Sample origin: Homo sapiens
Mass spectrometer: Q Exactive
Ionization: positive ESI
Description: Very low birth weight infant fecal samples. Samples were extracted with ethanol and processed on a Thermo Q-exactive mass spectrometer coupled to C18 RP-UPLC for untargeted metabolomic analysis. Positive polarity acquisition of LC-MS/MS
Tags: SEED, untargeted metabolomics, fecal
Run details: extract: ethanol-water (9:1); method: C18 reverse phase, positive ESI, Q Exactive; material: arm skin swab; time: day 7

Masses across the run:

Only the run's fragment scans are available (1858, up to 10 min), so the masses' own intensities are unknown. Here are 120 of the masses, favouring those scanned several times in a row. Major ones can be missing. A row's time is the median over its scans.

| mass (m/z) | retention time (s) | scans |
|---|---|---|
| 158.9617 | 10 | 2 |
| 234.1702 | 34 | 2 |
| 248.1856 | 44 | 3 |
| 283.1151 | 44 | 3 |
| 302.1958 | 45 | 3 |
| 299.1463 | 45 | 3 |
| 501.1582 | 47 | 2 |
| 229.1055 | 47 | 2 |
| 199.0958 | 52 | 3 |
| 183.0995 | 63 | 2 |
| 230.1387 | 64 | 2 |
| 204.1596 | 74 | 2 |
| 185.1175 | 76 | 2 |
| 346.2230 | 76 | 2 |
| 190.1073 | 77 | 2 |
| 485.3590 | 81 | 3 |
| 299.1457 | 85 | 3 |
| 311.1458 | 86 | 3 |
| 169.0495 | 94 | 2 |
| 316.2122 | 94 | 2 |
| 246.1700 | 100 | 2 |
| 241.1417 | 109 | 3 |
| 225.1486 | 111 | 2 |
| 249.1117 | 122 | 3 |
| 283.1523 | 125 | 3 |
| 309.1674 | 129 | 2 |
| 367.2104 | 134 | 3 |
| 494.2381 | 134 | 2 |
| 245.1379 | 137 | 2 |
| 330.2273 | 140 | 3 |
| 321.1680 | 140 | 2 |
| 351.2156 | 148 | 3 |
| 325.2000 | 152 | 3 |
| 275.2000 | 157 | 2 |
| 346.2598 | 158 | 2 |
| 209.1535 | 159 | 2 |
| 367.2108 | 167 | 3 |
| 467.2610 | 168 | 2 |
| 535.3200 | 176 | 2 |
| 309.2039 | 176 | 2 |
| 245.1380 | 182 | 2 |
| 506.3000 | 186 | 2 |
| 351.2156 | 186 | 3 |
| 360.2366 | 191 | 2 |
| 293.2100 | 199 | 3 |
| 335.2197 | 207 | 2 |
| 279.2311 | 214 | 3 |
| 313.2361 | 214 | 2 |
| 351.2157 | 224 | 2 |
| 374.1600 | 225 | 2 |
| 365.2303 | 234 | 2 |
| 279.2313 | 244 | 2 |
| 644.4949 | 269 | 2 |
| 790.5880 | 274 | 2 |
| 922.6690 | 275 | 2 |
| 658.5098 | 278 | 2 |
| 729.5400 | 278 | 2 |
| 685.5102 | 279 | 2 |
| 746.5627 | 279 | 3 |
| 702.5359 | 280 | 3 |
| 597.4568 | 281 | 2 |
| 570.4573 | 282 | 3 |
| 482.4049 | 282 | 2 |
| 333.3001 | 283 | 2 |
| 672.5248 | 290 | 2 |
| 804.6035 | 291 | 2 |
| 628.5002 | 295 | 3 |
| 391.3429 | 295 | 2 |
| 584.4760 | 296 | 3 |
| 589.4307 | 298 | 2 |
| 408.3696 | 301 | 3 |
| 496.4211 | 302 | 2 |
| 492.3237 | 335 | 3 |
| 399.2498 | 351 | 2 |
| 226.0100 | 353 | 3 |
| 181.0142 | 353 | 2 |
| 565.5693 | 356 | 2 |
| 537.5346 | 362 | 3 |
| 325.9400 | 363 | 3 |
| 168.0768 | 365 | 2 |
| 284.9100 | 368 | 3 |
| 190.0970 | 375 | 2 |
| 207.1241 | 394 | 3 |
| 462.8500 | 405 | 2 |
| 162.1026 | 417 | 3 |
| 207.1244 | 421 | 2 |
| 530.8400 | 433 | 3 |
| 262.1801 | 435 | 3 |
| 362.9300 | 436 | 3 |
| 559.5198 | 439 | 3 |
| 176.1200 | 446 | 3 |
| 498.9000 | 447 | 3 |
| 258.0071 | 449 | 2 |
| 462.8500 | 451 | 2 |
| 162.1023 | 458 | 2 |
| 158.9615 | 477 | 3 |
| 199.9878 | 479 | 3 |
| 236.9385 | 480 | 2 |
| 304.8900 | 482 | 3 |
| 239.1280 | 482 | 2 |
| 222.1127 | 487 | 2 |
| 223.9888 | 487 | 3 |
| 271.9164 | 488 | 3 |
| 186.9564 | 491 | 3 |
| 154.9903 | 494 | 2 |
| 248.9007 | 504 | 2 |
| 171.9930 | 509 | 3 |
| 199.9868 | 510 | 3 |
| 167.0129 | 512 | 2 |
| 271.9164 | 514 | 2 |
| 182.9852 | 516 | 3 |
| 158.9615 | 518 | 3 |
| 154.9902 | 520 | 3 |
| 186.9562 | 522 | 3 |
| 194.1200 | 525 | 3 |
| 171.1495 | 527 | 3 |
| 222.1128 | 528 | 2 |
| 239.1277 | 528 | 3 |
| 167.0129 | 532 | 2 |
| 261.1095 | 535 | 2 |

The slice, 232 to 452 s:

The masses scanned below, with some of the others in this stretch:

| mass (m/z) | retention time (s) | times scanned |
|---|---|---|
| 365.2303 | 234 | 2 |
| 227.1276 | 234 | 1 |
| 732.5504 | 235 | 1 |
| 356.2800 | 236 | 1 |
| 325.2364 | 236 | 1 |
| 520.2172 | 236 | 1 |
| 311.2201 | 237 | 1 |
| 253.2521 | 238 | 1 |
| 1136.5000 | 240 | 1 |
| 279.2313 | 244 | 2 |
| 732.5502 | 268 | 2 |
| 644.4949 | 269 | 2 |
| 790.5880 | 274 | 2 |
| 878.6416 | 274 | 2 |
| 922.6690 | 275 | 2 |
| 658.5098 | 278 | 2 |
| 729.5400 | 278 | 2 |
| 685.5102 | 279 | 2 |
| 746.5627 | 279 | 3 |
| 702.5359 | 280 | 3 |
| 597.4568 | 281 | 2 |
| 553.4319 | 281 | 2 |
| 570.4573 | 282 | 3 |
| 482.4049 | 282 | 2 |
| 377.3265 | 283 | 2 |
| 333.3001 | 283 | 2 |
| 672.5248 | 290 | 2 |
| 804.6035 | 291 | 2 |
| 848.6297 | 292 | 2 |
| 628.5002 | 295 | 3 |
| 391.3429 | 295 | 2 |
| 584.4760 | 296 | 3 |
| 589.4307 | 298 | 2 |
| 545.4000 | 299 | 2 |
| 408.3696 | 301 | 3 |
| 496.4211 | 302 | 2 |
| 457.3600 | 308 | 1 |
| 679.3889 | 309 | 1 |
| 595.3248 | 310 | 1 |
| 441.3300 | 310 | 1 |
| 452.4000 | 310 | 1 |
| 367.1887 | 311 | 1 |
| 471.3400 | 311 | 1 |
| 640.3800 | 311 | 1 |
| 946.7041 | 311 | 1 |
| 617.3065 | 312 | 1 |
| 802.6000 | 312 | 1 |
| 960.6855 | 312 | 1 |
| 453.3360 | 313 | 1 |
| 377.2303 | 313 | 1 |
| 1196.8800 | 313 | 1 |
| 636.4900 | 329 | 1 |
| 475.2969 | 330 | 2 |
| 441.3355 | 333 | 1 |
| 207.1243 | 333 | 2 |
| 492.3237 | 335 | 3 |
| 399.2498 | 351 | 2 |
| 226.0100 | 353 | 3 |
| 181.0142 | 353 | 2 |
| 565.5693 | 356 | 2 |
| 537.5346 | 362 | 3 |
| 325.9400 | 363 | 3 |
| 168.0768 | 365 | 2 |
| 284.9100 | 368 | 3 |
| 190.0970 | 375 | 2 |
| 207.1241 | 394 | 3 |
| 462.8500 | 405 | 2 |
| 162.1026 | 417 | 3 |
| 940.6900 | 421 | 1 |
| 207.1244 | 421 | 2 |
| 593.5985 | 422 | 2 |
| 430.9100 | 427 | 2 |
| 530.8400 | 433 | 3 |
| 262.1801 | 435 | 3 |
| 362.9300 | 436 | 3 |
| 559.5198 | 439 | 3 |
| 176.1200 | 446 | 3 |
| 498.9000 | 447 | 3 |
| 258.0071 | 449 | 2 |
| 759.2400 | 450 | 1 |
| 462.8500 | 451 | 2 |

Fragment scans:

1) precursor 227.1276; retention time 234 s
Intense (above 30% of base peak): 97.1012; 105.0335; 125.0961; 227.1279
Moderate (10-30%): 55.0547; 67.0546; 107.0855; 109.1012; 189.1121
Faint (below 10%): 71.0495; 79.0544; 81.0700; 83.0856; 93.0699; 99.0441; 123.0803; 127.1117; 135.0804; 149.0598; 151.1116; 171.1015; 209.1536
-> The ion is C12H19O4+. Possibly formed in the source. (p = 0.98).
Assigned peaks: 227.1279 = C12H19O4+ (precursor); 189.1121 = C9H17O4+ (loss of C3H2); 171.1015 = C9H15O3+ (loss of C3H4O); 151.1116 = C10H15O+ (loss of C2H4O3); 149.0598 = C9H9O2+; 135.0804 = C9H11O+ (loss of C3H8O3); 127.1117 = C8H15O+ (loss of C4H4O3); 125.0961 = C8H13O+ (loss of C4H6O3); 123.0803 = C8H11O+ (loss of C4H8O3); 109.1012 = C8H13+ (loss of C4H6O4); 107.0855 = C8H11+ (loss of C4H8O4); 105.0335 = C7H5O+; 99.0441 = C5H7O2+ (loss of C7H12O2); 97.1012 = C7H13+ (loss of C5H6O4); 93.0699 = C7H9+ (loss of C5H10O4); 83.0856 = C6H11+ (loss of C6H8O4); 81.0700 = C6H9+ (loss of C6H10O4); 79.0544 = C6H7+ (loss of C6H12O4); 71.0495 = C4H7O+ (loss of C8H12O3); 67.0546 = C5H7+ (loss of C7H12O4); 55.0547 = C4H7+ (loss of C8H12O4)

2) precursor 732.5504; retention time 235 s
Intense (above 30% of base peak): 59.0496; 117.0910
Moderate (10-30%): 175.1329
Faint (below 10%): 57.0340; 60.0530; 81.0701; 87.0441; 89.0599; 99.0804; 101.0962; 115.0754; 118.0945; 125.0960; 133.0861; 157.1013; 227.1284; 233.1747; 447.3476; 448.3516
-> [M+NH4]+ of C36H74O13: PPG (12), CC(O)COC(C)COC(C)COC(C)COC(C)COC(C)COC(C)COC(C)COC(C)COC(C)COC(C)COC(C)CO. (p = 0.95).
Structure candidates for C36H74O13 [M+NH4]+, most likely first: 0.95 PPG (12), CC(O)COC(C)COC(C)COC(C)COC(C)COC(C)COC(C)COC(C)COC(C)COC(C)COC(C)COC(C)CO; 0.05 none of these
Assigned peaks: 233.1747 = C12H25O4+; 175.1329 = C9H19O3+; 117.0910 = C6H13O2+; 115.0754 = C6H11O2+; 59.0496 = C3H7O+; 57.0340 = C3H5O+

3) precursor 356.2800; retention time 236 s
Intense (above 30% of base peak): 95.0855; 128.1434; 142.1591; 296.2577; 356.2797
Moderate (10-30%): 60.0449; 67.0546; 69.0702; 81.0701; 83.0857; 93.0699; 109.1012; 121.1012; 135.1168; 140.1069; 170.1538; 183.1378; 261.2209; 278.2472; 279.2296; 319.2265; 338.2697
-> Best ion formula, uncertain: C20H38NO4+. (p = 0.80).
Assigned peaks: 356.2797 = C20H38NO4+ (precursor); 338.2697 = C20H36NO3+ (loss of H2O); 296.2577 = C18H34NO2+ (loss of C2H4O2); 278.2472 = C18H32NO+ (loss of C2H6O3); 261.2209 = C18H29O+; 183.1378 = C11H19O2+ (loss of C9H19NO2); 170.1538 = C10H20NO+ (loss of C10H18O3); 142.1591 = C9H20N+; 140.1069 = C8H14NO+; 135.1168 = C10H15+; 128.1434 = C8H18N+; 121.1012 = C9H13+; 109.1012 = C8H13+; 95.0855 = C7H11+; 93.0699 = C7H9+; 83.0857 = C6H11+; 81.0701 = C6H9+; 69.0702 = C5H9+; 67.0546 = C5H7+; 60.0449 = C2H6NO+

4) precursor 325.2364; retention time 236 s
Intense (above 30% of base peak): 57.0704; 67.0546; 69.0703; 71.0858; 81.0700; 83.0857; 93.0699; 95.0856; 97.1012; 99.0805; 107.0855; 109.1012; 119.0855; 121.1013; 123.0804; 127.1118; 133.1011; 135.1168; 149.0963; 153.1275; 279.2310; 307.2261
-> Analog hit: FA 18:2;O | [M+H]+ | delta +27.9949 | +CO. Likely C19H32O4, observed as [M+H]+. Treat the relationship as a lead only.
Assigned peaks: 307.2261 = C19H31O3+ (loss of H2O); 279.2310 = C18H31O2+ (loss of CH2O2); 153.1275 = C10H17O+ (loss of C9H16O3); 149.0963 = C10H13O+ (loss of C9H20O3); 135.1168 = C10H15+ (loss of C9H18O4); 133.1011 = C10H13+ (loss of C9H20O4); 123.0804 = C8H11O+; 121.1013 = C9H13+; 119.0855 = C9H11+; 109.1012 = C8H13+; 107.0855 = C8H11+; 99.0805 = C6H11O+; 97.1012 = C7H13+; 95.0856 = C7H11+; 93.0699 = C7H9+; 83.0857 = C6H11+; 81.0700 = C6H9+; 71.0858 = C5H11+; 69.0703 = C5H9+; 67.0546 = C5H7+; 57.0704 = C4H9+

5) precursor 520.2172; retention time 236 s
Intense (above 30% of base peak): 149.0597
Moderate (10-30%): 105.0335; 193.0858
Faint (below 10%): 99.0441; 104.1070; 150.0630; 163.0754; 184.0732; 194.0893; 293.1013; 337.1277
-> C26H34NO10+; most likely C26H30O10 as [M+NH4]+. No structure assigned. (p = 0.97).
Structure candidates for C26H30O10 [M+NH4]+, most likely first: 0.23 O=C(CCC(=O)OCCOCCOC(=O)c1ccccc1)OCCOCCOC(=O)c1ccccc1 (in silico); 0.77 none of these
Assigned peaks: 193.0858 = C11H13O3+; 149.0597 = C9H9O2+; 105.0335 = C7H5O+; 99.0441 = C5H7O2+

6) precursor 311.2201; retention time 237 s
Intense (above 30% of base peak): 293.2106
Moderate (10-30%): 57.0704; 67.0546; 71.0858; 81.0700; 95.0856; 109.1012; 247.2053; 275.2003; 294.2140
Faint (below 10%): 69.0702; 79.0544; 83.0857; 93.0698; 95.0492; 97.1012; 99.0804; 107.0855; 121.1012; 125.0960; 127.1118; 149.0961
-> The ion is C18H31O4+. (p = 1.00).
Assigned peaks: 293.2106 = C18H29O3+ (loss of H2O); 275.2003 = C18H27O2+ (loss of 2 H2O); 247.2053 = C17H27O+ (loss of CH2O2 + H2O); 149.0961 = C10H13O+ (loss of C8H18O3); 127.1118 = C8H15O+ (loss of C10H16O3); 125.0960 = C8H13O+ (loss of C10H18O3); 121.1012 = C9H13+ (loss of C9H18O4); 109.1012 = C8H13+; 107.0855 = C8H11+; 99.0804 = C6H11O+; 97.1012 = C7H13+; 95.0856 = C7H11+; 95.0492 = C6H7O+; 93.0698 = C7H9+; 83.0857 = C6H11+; 81.0700 = C6H9+; 79.0544 = C6H7+; 71.0858 = C5H11+; 69.0702 = C5H9+; 67.0546 = C5H7+; 57.0704 = C4H9+

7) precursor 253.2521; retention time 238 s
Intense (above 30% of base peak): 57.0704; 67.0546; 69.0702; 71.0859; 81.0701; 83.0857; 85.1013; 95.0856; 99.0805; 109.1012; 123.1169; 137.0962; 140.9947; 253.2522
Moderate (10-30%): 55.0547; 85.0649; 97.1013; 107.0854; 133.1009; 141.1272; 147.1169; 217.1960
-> The ion is C17H33O+. (p = 0.98).
Assigned peaks: 253.2522 = C17H33O+ (precursor); 141.1272 = C9H17O+ (loss of C8H16); 123.1169 = C9H15+ (loss of C8H18O); 109.1012 = C8H13+ (loss of C9H20O); 107.0854 = C8H11+; 99.0805 = C6H11O+ (loss of C11H22); 97.1013 = C7H13+ (loss of C10H20O); 95.0856 = C7H11+ (loss of C10H22O); 85.1013 = C6H13+ (loss of C11H20O); 85.0649 = C5H9O+ (loss of C12H24); 83.0857 = C6H11+ (loss of C11H22O); 81.0701 = C6H9+ (loss of C11H24O); 71.0859 = C5H11+ (loss of C12H22O); 69.0702 = C5H9+ (loss of C12H24O); 67.0546 = C5H7+ (loss of C12H26O); 57.0704 = C4H9+ (loss of C13H24O); 55.0547 = C4H7+ (loss of C13H26O)

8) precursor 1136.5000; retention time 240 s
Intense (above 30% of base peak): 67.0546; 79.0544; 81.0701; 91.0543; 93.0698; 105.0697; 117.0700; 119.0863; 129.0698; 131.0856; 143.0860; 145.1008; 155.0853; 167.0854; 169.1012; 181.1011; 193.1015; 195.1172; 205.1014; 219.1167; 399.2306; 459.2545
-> Low-mass fragments fit 169.1012 C13H13+, 155.0853 C12H11+, 145.1008 C11H13+, 143.0860 C11H11+, 131.0856 C10H11+, 129.0698 C10H9+, 119.0863 C9H11+, 117.0700 C9H9+, 105.0697 C8H9+, 93.0698 C7H9+, 91.0543 C7H7+, 81.0701 C6H9+, 79.0544 C6H7+, 67.0546 C5H7+.

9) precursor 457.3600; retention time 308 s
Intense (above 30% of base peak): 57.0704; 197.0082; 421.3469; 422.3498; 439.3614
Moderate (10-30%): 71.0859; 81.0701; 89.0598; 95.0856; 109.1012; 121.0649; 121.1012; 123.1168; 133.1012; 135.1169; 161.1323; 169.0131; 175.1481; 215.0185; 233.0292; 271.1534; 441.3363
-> Low-mass fragments fit 161.1323 C12H17+, 135.1169 C10H15+, 133.1012 C10H13+, 123.1168 C9H15+, 121.1012 C9H13+, 109.1012 C8H13+, 95.0856 C7H11+, 89.0598 C4H9O2+, 81.0701 C6H9+, 71.0859 C5H11+, 57.0704 C4H9+.

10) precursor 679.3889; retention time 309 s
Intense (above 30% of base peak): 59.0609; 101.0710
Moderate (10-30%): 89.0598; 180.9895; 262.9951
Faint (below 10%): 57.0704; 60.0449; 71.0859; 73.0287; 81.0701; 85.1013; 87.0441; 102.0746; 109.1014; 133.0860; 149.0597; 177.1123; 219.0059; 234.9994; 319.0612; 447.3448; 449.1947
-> Low-mass fragments fit 101.0710 C4H9N2O+, 89.0598 C4H9O2+, 71.0859 C5H11+, 60.0449 C2H6NO+, 59.0609 C2H7N2+, 57.0704 C4H9+.

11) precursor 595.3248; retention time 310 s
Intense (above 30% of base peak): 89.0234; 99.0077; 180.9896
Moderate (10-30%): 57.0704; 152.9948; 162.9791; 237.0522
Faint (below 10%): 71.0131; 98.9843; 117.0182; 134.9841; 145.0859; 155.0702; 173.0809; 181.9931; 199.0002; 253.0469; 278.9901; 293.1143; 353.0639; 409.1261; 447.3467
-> Best ion formula, uncertain: C28H52O11P+. (p = 0.65).
Assigned peaks: 409.1261 = C16H26O10P+ (loss of C12H26O); 253.0469 = C8H14O7P+; 237.0522 = C8H14O6P+; 199.0002 = C4H8O7P+; 180.9896 = C4H6O6P+; 173.0809 = C8H13O4+; 162.9791 = C4H4O5P+; 155.0702 = C8H11O3+; 152.9948 = C3H6O5P+; 145.0859 = C7H13O3+; 117.0182 = C4H5O4+; 99.0077 = C4H3O3+; 98.9843 = H4O4P+; 89.0234 = C3H5O3+; 71.0131 = C3H3O2+; 57.0704 = C4H9+

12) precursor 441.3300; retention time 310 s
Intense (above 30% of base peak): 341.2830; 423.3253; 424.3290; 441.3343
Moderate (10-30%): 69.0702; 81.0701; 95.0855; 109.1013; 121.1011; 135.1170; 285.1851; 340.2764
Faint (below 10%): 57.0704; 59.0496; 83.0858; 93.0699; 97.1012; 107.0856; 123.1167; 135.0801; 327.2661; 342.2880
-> Low-mass fragments fit 135.1170 C10H15+, 123.1167 C9H15+, 121.1011 C9H13+, 109.1013 C8H13+, 107.0856 C8H11+, 97.1012 C7H13+, 95.0855 C7H11+, 93.0699 C7H9+, 83.0858 C6H11+, 81.0701 C6H9+, 69.0702 C5H9+, 59.0496 C3H7O+, 57.0704 C4H9+.

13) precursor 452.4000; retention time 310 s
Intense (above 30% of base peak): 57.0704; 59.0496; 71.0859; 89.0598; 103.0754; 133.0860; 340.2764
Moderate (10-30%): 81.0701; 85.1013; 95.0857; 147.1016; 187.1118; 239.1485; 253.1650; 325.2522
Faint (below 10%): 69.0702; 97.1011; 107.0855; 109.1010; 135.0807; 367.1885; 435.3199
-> Low-mass fragments fit 109.1010 C8H13+, 107.0855 C8H11+, 97.1011 C7H13+, 95.0857 C7H11+, 89.0598 C4H9O2+, 85.1013 C6H13+, 81.0701 C6H9+, 71.0859 C5H11+, 69.0702 C5H9+, 59.0496 C3H7O+, 57.0704 C4H9+.

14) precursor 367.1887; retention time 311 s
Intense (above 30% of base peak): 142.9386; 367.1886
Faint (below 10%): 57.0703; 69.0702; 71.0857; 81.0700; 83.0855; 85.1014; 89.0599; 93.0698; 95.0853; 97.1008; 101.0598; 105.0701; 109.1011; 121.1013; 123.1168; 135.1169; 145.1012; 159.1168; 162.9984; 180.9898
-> Low-mass fragments fit 109.1011 C8H13+, 95.0853 C7H11+, 81.0700 C6H9+, 71.0857 C5H11+, 57.0703 C4H9+.

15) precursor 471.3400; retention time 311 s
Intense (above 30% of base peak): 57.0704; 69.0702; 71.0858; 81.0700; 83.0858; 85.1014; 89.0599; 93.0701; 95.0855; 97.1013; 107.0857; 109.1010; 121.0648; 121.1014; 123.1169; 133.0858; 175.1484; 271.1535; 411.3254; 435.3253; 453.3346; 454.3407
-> Low-mass fragments fit 123.1169 C9H15+, 121.1014 C9H13+, 109.1010 C8H13+, 107.0857 C8H11+, 97.1013 C7H13+, 95.0855 C7H11+, 93.0701 C7H9+, 89.0599 C4H9O2+, 85.1014 C6H13+, 83.0858 C6H11+, 81.0700 C6H9+, 71.0858 C5H11+, 69.0702 C5H9+, 57.0704 C4H9+.

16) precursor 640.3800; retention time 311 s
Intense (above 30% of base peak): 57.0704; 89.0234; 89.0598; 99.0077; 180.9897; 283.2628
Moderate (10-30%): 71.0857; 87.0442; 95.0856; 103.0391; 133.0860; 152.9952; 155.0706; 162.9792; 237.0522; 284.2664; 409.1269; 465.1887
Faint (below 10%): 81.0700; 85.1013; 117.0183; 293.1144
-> Low-mass fragments fit 155.0706 C8H11O3+, 103.0391 C4H7O3+, 99.0077 C4H3O3+, 95.0856 C7H11+, 89.0598 C4H9O2+, 89.0234 C3H5O3+, 87.0442 C4H7O2+, 85.1013 C6H13+, 81.0700 C6H9+, 71.0857 C5H11+, 57.0704 C4H9+.

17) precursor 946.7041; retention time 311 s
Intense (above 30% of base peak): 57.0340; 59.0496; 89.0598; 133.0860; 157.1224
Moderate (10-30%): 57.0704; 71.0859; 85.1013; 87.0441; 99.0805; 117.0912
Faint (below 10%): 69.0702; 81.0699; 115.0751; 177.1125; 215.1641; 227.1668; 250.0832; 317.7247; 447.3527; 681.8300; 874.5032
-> Best ion formula, uncertain: C48H100NO16+. This scan alone may not settle the call. (p = 0.69).
Structure candidates for C48H96O16 [M+NH4]+, most likely first: 0.24 CCCCCCCCC=CCCCCCCCCOCCOCCOCCOCCOCCOCCOCCOCCOCCOCCOCCOCCOCCOCCOCCO; 0.76 none of these
Assigned peaks: 215.1641 = C12H23O3+; 177.1125 = C8H17O4+; 157.1224 = C9H17O2+; 133.0860 = C6H13O3+; 117.0912 = C6H13O2+; 115.0751 = C6H11O2+; 99.0805 = C6H11O+; 89.0598 = C4H9O2+; 87.0441 = C4H7O2+; 85.1013 = C6H13+; 81.0699 = C6H9+; 71.0859 = C5H11+; 59.0496 = C3H7O+; 57.0704 = C4H9+; 57.0340 = C3H5O+

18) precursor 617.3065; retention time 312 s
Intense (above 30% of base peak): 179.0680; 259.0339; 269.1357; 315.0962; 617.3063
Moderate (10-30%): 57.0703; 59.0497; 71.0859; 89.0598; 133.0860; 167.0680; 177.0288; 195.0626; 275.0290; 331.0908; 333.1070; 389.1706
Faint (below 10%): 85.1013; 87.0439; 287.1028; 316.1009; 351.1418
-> Low-mass fragments fit 89.0598 C4H9O2+, 87.0439 C4H7O2+, 85.1013 C6H13+, 71.0859 C5H11+, 59.0497 C3H7O+, 57.0703 C4H9+.

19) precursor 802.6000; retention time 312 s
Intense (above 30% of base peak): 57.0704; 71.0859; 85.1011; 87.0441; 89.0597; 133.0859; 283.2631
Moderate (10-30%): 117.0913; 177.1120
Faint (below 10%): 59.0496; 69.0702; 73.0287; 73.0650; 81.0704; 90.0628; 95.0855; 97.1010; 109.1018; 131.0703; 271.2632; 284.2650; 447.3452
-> Low-mass fragments fit 117.0913 C6H13O2+, 109.1018 C8H13+, 95.0855 C7H11+, 89.0597 C4H9O2+, 87.0441 C4H7O2+, 85.1011 C6H13+, 81.0704 C6H9+, 71.0859 C5H11+, 69.0702 C5H9+, 59.0496 C3H7O+, 57.0704 C4H9+.

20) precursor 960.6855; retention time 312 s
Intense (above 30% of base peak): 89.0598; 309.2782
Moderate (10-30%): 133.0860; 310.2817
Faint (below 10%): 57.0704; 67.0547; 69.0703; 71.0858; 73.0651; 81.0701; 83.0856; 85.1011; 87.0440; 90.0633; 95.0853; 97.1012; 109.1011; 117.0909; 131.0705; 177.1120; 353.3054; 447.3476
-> Low-mass fragments fit 89.0598 C4H9O2+, 87.0440 C4H7O2+.

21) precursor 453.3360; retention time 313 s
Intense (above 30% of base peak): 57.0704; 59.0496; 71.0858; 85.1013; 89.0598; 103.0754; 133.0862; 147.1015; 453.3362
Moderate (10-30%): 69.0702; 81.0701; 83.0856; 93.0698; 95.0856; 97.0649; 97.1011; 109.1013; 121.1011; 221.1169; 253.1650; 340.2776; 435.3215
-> The ion is C30H45O3+. This scan alone may not settle the call. (p = 0.93).
Assigned peaks: 453.3362 = C30H45O3+ (precursor); 340.2776 = C24H36O+•; 221.1169 = C13H17O3+; 147.1015 = C7H15O3+; 121.1011 = C9H13+; 109.1013 = C8H13+; 103.0754 = C5H11O2+; 97.1011 = C7H13+; 97.0649 = C6H9O+; 95.0856 = C7H11+; 93.0698 = C7H9+; 85.1013 = C6H13+; 83.0856 = C6H11+; 81.0701 = C6H9+; 71.0858 = C5H11+; 69.0702 = C5H9+; 59.0496 = C3H7O+; 57.0704 = C4H9+

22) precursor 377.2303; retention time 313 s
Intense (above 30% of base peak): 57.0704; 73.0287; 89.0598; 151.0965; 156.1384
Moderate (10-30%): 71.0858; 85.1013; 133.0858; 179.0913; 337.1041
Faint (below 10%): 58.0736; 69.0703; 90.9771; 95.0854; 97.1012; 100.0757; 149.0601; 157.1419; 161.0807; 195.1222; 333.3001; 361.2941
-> Best ion formula, uncertain: C22H33O5+. Possibly formed in the source. (p = 0.70).
Assigned peaks: 195.1222 = C8H19O5+ (loss of C14H14); 179.0913 = C7H15O5+ (loss of C15H18); 161.0807 = C7H13O4+; 151.0965 = C6H15O4+; 149.0601 = C9H9O2+; 85.1013 = C6H13+; 73.0287 = C3H5O2+; 71.0858 = C5H11+; 57.0704 = C4H9+

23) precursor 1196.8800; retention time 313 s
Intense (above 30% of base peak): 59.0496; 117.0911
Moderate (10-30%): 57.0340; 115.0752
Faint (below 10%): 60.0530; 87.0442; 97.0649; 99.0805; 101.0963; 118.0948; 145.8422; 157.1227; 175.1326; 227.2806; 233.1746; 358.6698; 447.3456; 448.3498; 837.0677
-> [M+NH4]+ of C60H122O21; best candidate, uncertain: CC(O)COC(C)COC(C)COC(C)COC(C)COC(C)COC(C)COC(C)COC(C)COC(C)COC(C)COC(C)COC(C)COC(C)COC(C)COC(C)COC(C)COC(C)COC(C)COC(C)CO. (p = 0.53).
Structure candidates for C60H122O21 [M+NH4]+, most likely first: 0.53 CC(O)COC(C)COC(C)COC(C)COC(C)COC(C)COC(C)COC(C)COC(C)COC(C)COC(C)COC(C)COC(C)COC(C)COC(C)COC(C)COC(C)COC(C)COC(C)COC(C)CO; 0.47 none of these
Assigned peaks: 233.1746 = C12H25O4+; 175.1326 = C9H19O3+; 117.0911 = C6H13O2+; 115.0752 = C6H11O2+; 99.0805 = C6H11O+; 97.0649 = C6H9O+; 87.0442 = C4H7O2+; 59.0496 = C3H7O+; 57.0340 = C3H5O+

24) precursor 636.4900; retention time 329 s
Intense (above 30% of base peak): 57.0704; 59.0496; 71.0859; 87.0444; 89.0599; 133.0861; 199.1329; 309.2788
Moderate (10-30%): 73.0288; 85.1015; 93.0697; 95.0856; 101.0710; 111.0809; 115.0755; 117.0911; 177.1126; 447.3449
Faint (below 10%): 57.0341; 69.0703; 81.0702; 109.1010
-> Low-mass fragments fit 111.0809 C7H11O+, 109.1010 C8H13+, 101.0710 C4H9N2O+, 95.0856 C7H11+, 93.0697 C7H9+, 89.0599 C4H9O2+, 87.0444 C4H7O2+, 85.1015 C6H13+, 81.0702 C6H9+, 73.0288 C3H5O2+, 71.0859 C5H11+, 69.0703 C5H9+, 59.0496 C3H7O+, 57.0704 C4H9+, 57.0341 C3H5O+.

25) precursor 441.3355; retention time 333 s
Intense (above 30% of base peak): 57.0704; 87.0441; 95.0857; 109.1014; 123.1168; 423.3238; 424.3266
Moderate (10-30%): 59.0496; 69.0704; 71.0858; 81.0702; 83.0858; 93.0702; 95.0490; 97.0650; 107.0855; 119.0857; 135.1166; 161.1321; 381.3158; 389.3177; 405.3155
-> The ion is C29H45O3+. This scan alone may not settle the call. (p = 0.94).
Assigned peaks: 423.3238 = C29H43O2+ (loss of H2O); 405.3155 = C29H41O+ (loss of 2 H2O); 381.3158 = C27H41O+ (loss of C2H4O2); 161.1321 = C12H17+; 135.1166 = C10H15+; 123.1168 = C9H15+; 119.0857 = C9H11+; 109.1014 = C8H13+; 107.0855 = C8H11+; 97.0650 = C6H9O+; 95.0857 = C7H11+; 95.0490 = C6H7O+; 93.0702 = C7H9+; 87.0441 = C4H7O2+; 83.0858 = C6H11+; 81.0702 = C6H9+; 71.0858 = C5H11+; 69.0704 = C5H9+; 59.0496 = C3H7O+; 57.0704 = C4H9+

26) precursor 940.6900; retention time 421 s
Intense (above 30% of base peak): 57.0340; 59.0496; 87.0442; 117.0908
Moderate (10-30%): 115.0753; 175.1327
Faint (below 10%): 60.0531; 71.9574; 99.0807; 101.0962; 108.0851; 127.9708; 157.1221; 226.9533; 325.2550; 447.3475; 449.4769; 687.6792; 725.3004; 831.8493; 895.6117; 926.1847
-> Low-mass fragments fit 99.0807 C6H11O+, 87.0442 C4H7O2+, 59.0496 C3H7O+, 57.0340 C3H5O+.

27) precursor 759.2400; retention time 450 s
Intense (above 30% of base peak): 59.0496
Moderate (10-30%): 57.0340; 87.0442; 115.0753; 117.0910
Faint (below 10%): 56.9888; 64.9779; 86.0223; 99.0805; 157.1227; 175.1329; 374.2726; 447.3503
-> Low-mass fragments fit 87.0442 C4H7O2+, 59.0496 C3H7O+, 57.0340 C3H5O+.

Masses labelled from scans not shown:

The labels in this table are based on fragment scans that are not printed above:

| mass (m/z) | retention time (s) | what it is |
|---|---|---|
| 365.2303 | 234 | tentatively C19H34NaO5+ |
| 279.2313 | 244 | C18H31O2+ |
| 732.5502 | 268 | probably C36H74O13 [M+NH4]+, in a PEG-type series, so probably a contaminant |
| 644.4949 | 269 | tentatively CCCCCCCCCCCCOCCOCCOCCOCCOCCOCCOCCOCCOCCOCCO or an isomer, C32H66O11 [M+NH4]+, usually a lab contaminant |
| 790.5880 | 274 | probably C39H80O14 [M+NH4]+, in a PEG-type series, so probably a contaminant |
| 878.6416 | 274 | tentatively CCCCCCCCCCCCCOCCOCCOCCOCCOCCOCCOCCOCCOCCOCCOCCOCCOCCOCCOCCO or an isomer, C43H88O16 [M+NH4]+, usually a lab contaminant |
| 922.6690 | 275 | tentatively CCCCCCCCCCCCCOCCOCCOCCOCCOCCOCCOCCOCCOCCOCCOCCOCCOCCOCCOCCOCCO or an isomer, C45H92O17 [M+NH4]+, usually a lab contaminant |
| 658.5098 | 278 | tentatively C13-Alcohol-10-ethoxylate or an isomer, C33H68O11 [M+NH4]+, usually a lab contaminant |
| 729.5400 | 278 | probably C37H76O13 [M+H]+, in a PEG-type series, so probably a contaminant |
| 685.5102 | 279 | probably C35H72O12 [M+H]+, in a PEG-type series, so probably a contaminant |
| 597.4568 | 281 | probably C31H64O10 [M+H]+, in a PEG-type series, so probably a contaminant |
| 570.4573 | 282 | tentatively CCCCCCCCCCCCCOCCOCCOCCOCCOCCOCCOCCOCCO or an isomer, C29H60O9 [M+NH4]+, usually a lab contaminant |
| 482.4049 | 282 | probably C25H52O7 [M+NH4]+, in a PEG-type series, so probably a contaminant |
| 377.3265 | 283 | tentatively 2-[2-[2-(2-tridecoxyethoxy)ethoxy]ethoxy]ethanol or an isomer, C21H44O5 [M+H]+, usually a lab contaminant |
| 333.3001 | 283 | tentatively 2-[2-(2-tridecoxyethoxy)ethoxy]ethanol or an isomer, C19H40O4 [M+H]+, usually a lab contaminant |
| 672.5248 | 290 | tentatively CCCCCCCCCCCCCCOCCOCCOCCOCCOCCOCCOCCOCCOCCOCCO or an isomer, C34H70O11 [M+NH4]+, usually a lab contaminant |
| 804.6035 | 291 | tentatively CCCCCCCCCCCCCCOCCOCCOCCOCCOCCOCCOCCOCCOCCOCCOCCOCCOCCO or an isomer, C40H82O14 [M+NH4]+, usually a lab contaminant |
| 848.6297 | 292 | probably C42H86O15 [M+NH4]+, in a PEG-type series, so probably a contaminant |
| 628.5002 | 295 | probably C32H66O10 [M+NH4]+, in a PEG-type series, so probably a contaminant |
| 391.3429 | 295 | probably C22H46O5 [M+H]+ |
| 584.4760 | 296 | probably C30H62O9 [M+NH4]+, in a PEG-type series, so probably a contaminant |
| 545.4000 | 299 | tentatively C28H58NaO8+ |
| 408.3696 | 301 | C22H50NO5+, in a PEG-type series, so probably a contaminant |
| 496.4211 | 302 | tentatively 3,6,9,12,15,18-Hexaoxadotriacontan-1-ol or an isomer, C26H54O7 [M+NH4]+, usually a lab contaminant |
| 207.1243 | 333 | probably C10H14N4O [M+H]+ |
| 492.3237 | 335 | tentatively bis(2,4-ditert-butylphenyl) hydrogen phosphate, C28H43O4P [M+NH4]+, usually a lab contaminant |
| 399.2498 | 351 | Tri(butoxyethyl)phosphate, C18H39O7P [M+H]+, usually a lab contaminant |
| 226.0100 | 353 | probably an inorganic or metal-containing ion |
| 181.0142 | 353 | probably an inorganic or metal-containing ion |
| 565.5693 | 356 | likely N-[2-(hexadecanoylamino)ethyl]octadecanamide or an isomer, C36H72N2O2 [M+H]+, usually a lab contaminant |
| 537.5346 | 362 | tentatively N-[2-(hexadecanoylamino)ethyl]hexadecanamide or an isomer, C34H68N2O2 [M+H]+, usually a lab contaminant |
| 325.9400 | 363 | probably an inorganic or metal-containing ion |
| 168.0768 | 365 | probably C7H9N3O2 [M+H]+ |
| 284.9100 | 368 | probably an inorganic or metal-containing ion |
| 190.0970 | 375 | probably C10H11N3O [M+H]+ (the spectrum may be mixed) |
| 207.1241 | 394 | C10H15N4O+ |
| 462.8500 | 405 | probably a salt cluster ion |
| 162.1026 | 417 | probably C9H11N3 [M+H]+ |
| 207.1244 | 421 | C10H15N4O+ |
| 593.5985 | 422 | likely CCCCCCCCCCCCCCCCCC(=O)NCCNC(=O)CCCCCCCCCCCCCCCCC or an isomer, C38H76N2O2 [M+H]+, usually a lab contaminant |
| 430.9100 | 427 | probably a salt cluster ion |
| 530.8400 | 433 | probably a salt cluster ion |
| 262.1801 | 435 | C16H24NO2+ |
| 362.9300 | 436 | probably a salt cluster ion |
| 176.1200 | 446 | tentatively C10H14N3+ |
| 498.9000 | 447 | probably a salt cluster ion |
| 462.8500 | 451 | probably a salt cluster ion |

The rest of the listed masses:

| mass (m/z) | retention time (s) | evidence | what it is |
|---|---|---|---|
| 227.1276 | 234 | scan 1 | C12H19O4+ |
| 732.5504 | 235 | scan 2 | PPG (12), C36H74O13 [M+NH4]+, usually a lab contaminant |
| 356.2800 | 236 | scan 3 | tentatively C20H38NO4+ |
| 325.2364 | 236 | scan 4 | probably C19H32O4 [M+H]+ |
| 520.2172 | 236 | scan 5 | probably C26H30O10 [M+NH4]+ |
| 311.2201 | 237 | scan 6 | C18H31O4+ |
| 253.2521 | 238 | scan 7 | C17H33O+ |
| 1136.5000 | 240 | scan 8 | unknown |
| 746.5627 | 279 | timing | probably [M+NH4]+ of the molecule that gives 729.5400 (C37H76O13), in a PEG-type series, so probably a contaminant |
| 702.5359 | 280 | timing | probably [M+NH4]+ of the molecule that gives 685.5102 (C35H72O12), in a PEG-type series, so probably a contaminant |
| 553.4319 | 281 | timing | probably [M+H]+ of the molecule that gives 570.4573 (tentatively CCCCCCCCCCCCCOCCOCCOCCOCCOCCOCCOCCOCCO or an isomer), usually a lab contaminant |
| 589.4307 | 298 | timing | probably [M+Na]+ of the molecule that gives 584.4760 (C30H62O9), in a PEG-type series, so probably a contaminant |
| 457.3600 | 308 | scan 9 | unknown |
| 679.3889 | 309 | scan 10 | unknown |
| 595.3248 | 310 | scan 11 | tentatively C28H52O11P+ |
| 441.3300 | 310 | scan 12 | unknown |
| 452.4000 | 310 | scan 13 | unknown |
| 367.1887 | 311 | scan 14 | unknown |
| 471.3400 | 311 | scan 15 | unknown |
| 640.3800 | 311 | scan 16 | unknown |
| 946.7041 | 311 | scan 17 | tentatively C48H100NO16+ |
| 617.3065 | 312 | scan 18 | unknown |
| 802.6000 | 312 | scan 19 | unknown |
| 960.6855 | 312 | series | probably a PEG-type polymer or detergent, in a series 44.026 Da apart in neutral mass |
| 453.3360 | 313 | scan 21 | probably C30H45O3+ |
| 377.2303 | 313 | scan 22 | tentatively C22H33O5+ |
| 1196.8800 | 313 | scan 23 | tentatively CC(O)COC(C)COC(C)COC(C)COC(C)COC(C)COC(C)COC(C)COC(C)COC(C)COC(C)COC(C)COC(C)COC(C)COC(C)COC(C)COC(C)COC(C)COC(C)COC(C)CO, C60H122O21 [M+NH4]+, usually a lab contaminant |
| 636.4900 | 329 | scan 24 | unknown |
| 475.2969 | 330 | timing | probably [M+H]+ of the molecule that gives 492.3237 (C28H43O4P), usually a lab contaminant |
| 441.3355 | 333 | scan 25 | probably C29H45O3+ |
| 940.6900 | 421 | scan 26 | unknown |
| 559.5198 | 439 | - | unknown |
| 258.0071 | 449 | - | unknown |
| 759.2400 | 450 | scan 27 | unknown |

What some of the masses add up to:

- At 278 s, 2 masses probably come from one molecule, C37H76O13, in a PEG-type series, so probably a contaminant: 729.5400 [M+H]+ and 746.5627 [M+NH4]+.
- At 279 s, 2 masses probably come from one molecule, C35H72O12, in a PEG-type series, so probably a contaminant: 685.5102 [M+H]+ and 702.5359 [M+NH4]+.
- At 282 s, 2 masses probably come from one molecule, tentatively CCCCCCCCCCCCCOCCOCCOCCOCCOCCOCCOCCOCCO or an isomer (C29H60O9), usually a lab contaminant: 570.4573 [M+NH4]+ and 553.4319 [M+H]+.
- At 296 s, 2 masses probably come from one molecule, C30H62O9, in a PEG-type series, so probably a contaminant: 584.4760 [M+NH4]+ and 589.4307 [M+Na]+.
- At 335 s, 2 masses probably come from one molecule, tentatively bis(2,4-ditert-butylphenyl) hydrogen phosphate (C28H43O4P), usually a lab contaminant: 492.3237 [M+NH4]+ and 475.2969 [M+H]+.